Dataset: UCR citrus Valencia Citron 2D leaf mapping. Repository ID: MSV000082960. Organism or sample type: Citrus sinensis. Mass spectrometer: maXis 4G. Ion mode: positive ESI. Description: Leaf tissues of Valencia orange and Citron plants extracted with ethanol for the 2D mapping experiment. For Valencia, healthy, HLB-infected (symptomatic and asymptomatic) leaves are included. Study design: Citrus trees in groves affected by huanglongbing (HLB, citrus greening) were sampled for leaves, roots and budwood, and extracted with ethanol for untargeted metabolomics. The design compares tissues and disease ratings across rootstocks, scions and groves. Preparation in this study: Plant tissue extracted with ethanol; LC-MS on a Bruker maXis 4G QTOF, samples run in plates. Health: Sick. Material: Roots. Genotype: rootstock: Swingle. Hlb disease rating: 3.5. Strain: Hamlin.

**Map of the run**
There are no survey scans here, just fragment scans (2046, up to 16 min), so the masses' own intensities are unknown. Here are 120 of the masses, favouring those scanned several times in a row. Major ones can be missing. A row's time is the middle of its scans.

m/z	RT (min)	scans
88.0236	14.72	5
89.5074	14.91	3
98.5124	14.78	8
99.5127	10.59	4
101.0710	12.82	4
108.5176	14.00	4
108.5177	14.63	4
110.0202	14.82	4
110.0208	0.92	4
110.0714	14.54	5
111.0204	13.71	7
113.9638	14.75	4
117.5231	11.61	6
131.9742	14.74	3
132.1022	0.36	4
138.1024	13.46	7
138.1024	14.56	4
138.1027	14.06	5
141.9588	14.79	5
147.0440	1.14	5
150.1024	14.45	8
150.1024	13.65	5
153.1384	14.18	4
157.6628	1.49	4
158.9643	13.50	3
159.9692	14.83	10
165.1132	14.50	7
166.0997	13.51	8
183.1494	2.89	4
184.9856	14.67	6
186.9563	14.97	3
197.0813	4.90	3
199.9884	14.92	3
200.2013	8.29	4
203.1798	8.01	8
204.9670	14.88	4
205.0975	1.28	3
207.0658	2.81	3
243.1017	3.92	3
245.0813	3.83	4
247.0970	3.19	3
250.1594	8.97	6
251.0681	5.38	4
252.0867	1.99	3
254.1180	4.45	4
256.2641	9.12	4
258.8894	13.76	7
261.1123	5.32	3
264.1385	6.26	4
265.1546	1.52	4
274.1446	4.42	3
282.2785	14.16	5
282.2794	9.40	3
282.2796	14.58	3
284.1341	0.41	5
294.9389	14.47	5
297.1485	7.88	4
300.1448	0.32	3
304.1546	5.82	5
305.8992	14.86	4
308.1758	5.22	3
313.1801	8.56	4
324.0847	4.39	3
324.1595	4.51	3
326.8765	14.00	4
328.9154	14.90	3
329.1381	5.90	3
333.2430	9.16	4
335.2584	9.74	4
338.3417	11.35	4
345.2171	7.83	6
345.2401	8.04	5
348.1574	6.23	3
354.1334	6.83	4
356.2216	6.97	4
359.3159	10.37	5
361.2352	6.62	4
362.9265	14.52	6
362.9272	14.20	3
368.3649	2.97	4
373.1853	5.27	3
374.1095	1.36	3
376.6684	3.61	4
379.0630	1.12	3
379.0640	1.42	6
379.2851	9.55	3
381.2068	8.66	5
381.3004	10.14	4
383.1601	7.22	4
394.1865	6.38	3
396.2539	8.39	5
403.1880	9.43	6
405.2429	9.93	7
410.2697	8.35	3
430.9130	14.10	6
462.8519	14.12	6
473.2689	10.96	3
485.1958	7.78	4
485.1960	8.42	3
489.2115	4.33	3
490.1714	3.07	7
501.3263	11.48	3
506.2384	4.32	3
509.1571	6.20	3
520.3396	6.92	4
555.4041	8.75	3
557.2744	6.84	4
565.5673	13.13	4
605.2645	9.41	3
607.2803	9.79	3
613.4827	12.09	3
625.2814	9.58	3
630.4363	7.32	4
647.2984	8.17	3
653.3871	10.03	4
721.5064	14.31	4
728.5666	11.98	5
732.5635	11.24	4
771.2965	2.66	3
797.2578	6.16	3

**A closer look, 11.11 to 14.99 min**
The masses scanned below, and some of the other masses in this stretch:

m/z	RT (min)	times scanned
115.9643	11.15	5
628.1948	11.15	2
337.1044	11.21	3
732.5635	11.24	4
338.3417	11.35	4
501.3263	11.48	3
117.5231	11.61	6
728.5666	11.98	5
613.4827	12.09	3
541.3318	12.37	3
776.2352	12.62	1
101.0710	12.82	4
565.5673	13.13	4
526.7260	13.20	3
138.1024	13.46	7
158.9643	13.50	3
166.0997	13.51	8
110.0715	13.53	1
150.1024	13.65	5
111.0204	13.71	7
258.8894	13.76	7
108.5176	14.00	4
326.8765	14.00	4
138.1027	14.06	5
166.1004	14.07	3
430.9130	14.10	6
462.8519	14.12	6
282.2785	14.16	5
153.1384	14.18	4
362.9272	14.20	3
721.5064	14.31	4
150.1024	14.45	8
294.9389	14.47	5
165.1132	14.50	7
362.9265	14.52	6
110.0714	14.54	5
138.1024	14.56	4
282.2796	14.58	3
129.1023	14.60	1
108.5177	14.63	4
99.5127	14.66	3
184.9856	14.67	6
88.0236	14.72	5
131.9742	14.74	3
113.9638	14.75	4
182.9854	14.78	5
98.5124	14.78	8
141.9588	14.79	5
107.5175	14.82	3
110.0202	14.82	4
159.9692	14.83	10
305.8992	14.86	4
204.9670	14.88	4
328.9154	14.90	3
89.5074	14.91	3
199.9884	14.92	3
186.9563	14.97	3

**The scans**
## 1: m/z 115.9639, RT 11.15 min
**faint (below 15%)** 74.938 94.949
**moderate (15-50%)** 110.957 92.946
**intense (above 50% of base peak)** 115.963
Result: Reads as inorganic or metal-containing ion. Confidence 0.80.

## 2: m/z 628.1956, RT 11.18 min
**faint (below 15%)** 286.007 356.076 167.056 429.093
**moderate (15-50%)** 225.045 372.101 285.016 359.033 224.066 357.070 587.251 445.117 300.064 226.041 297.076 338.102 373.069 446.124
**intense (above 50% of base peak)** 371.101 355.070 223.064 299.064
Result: Reads as siloxane background ion. Confidence 0.95.

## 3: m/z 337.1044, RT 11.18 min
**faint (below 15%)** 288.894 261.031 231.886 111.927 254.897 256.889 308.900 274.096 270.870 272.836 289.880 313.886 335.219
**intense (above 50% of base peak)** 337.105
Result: Tentative composition C18H18NaO5+. A better scan would help confirm this.

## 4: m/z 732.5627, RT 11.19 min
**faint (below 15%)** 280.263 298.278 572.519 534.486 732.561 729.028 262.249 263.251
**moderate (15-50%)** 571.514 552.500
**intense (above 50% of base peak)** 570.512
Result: C40H78NO10+; most likely C40H77NO10 as [M+H]+. No structure assigned. Confidence 0.95. Class: Sphingolipids.
Annotated peaks: 280.263: C18H34NO+; 534.486: C34H64NO3+; 552.500: C34H66NO4+; 570.512: C34H68NO5+; 732.561: C40H78NO10+ (precursor)

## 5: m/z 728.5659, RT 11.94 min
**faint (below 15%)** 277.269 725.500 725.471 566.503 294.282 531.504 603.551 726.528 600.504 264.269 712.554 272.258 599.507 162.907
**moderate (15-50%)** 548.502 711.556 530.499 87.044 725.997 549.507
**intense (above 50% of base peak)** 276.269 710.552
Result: Lipid HexCer 35:2;O3 (C41H77NO9, [M+H]+); chains and positions are not fixed. Confidence 0.92.
Annotated peaks: 87.044: C4H7O2+; 264.269: C18H34N+; 272.258: C16H34NO2+; 276.269: C19H34N+; 548.502: C35H66NO3+; 599.507: C39H67O4+; 600.504: C38H66NO4+; 603.551: C36H75O6+; 710.552: C41H76NO8+ (H2O lost)

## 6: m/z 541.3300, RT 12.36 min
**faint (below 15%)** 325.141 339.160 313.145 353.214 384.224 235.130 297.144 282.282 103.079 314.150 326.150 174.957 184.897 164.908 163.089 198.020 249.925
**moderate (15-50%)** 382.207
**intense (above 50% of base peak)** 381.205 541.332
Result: Ranked ion formulas (unconfirmed): C28H49N2O6S+ 0.14. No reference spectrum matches.

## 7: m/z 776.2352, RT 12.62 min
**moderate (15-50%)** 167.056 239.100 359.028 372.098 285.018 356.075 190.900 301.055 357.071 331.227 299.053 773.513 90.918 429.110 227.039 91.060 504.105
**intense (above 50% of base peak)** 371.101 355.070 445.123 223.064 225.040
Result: Reads as siloxane background ion. A better scan would help confirm this. Confidence 0.93.

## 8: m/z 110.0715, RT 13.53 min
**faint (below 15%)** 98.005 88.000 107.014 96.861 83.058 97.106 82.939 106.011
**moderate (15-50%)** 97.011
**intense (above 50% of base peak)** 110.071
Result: C5H8N3+; most likely C5H7N3 as [M+H]+. No structure assigned.

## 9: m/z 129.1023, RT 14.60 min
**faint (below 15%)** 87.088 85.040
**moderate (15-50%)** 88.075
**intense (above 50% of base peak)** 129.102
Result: Ion formula C6H13N2O+; adduct and structure open. Confidence 0.99.
Annotated peaks: 85.040: C3H5N2O+ (C3H8 lost); 88.075: C4H10NO+ (C2H3N lost); 129.102: C6H13N2O+ (precursor)

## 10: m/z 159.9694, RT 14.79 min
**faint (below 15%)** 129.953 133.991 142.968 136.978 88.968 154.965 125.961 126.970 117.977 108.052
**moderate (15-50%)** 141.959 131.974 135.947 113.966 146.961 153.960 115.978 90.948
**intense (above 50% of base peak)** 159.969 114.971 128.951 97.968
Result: Reads as inorganic or metal-containing ion. Confidence 0.80.

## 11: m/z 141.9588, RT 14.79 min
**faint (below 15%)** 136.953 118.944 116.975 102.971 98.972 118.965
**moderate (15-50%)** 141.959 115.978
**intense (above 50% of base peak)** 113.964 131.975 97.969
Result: Reads as inorganic or metal-containing ion. Confidence 0.80.

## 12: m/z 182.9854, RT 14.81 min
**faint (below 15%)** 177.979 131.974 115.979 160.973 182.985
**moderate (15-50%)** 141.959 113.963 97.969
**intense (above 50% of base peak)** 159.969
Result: Reads as inorganic or metal-containing ion. Confidence 0.80.

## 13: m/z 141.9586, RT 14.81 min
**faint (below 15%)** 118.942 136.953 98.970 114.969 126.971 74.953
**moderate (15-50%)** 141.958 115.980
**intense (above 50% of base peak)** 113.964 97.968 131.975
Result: Reads as inorganic or metal-containing ion. Confidence 0.80.

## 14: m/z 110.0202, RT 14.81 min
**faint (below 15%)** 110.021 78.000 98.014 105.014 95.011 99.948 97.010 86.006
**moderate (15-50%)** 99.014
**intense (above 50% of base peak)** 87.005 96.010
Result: Reads as inorganic or metal-containing ion. A better scan would help confirm this. Confidence 0.80.

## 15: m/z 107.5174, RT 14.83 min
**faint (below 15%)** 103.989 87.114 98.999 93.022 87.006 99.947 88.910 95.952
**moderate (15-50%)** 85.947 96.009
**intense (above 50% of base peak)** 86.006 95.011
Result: No confident formula. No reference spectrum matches.

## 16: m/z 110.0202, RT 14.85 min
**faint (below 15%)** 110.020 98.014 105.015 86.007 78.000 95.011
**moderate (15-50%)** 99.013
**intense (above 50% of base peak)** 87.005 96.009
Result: Reads as inorganic or metal-containing ion. A better scan would help confirm this. Confidence 0.80.

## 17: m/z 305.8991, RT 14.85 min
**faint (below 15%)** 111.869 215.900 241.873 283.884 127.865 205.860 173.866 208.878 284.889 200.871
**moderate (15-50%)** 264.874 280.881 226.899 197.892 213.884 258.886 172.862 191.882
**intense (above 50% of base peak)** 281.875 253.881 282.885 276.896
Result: Reads as inorganic or metal-containing ion. Confidence 0.80.

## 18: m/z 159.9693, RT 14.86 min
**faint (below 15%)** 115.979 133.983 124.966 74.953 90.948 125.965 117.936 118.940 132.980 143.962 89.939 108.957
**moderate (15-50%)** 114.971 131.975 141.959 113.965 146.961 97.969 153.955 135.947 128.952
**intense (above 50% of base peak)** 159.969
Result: Reads as inorganic or metal-containing ion. Confidence 0.80.

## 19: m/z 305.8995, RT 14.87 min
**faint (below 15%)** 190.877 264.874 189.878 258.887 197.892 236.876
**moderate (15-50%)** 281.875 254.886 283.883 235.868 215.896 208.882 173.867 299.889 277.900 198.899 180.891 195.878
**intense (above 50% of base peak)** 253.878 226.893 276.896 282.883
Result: Reads as inorganic or metal-containing ion. Confidence 0.80.

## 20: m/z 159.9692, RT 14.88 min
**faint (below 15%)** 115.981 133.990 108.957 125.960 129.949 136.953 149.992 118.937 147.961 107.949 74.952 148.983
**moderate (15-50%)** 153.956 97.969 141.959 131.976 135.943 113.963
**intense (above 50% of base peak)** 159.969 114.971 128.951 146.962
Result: Reads as inorganic or metal-containing ion. Confidence 0.80.

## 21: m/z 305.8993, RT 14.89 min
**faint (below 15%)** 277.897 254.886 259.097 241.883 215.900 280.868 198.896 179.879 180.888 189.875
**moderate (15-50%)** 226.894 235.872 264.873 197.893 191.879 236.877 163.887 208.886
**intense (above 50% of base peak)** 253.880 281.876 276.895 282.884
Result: Reads as inorganic or metal-containing ion. Confidence 0.80.

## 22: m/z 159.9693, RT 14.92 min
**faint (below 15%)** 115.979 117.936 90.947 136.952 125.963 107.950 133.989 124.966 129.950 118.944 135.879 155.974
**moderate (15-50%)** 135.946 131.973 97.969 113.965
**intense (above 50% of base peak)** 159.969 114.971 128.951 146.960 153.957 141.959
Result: Reads as inorganic or metal-containing ion. Confidence 0.80.

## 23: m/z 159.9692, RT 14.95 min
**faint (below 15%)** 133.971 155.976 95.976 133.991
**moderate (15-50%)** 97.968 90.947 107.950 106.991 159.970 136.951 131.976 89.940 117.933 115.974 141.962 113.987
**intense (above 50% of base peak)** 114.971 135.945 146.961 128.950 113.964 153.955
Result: Reads as inorganic or metal-containing ion. Confidence 0.80.

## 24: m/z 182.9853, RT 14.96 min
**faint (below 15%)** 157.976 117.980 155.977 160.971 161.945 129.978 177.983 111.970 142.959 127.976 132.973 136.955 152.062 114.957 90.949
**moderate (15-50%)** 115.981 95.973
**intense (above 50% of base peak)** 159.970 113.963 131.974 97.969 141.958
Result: Reads as inorganic or metal-containing ion. Confidence 0.80.

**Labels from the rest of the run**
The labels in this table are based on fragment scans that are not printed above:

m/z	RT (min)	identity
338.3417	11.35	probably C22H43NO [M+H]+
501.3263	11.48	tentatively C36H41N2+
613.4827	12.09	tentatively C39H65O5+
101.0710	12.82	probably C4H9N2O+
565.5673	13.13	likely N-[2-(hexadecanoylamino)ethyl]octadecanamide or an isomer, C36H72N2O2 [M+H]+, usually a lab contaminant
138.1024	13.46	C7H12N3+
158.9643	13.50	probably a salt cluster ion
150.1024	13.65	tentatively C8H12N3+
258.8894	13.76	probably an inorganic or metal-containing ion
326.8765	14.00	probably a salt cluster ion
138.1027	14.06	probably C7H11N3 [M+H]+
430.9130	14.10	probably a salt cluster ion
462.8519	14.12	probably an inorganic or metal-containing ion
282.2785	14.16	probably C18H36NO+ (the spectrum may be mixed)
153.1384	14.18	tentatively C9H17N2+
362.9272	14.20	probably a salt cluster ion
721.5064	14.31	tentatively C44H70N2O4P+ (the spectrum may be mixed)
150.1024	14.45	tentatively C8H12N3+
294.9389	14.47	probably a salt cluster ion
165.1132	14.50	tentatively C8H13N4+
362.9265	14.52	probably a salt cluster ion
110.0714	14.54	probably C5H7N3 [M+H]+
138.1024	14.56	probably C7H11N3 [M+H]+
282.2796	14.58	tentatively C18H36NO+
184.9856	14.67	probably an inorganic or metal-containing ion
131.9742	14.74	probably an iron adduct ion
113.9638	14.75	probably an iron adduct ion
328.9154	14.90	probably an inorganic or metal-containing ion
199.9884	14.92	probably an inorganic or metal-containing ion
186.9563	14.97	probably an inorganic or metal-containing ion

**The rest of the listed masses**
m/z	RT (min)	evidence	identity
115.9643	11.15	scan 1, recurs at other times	probably an inorganic or metal-containing ion (perhaps background, or a peak's tail)
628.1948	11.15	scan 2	probably a siloxane background ion
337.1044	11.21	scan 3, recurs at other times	tentatively C18H18NaO5+ (perhaps background, or a peak's tail)
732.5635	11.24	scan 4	probably C40H77NO10 [M+H]+
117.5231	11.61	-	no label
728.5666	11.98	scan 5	HexCer 35:2;O3, C41H77NO9 [M+H]+
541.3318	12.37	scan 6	no label
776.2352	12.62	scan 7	probably a siloxane background ion
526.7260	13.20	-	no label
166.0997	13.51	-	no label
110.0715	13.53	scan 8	probably C5H7N3 [M+H]+
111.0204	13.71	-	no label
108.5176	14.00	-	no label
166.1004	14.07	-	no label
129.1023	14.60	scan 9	C6H13N2O+
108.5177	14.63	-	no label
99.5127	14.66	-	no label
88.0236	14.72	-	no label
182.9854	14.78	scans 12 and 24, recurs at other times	probably an inorganic or metal-containing ion (perhaps background, or a peak's tail)
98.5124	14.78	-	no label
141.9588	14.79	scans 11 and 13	probably an inorganic or metal-containing ion
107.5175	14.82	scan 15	no label
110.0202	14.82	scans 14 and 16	probably an inorganic or metal-containing ion
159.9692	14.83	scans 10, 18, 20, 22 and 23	probably an inorganic or metal-containing ion
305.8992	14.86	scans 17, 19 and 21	probably an inorganic or metal-containing ion
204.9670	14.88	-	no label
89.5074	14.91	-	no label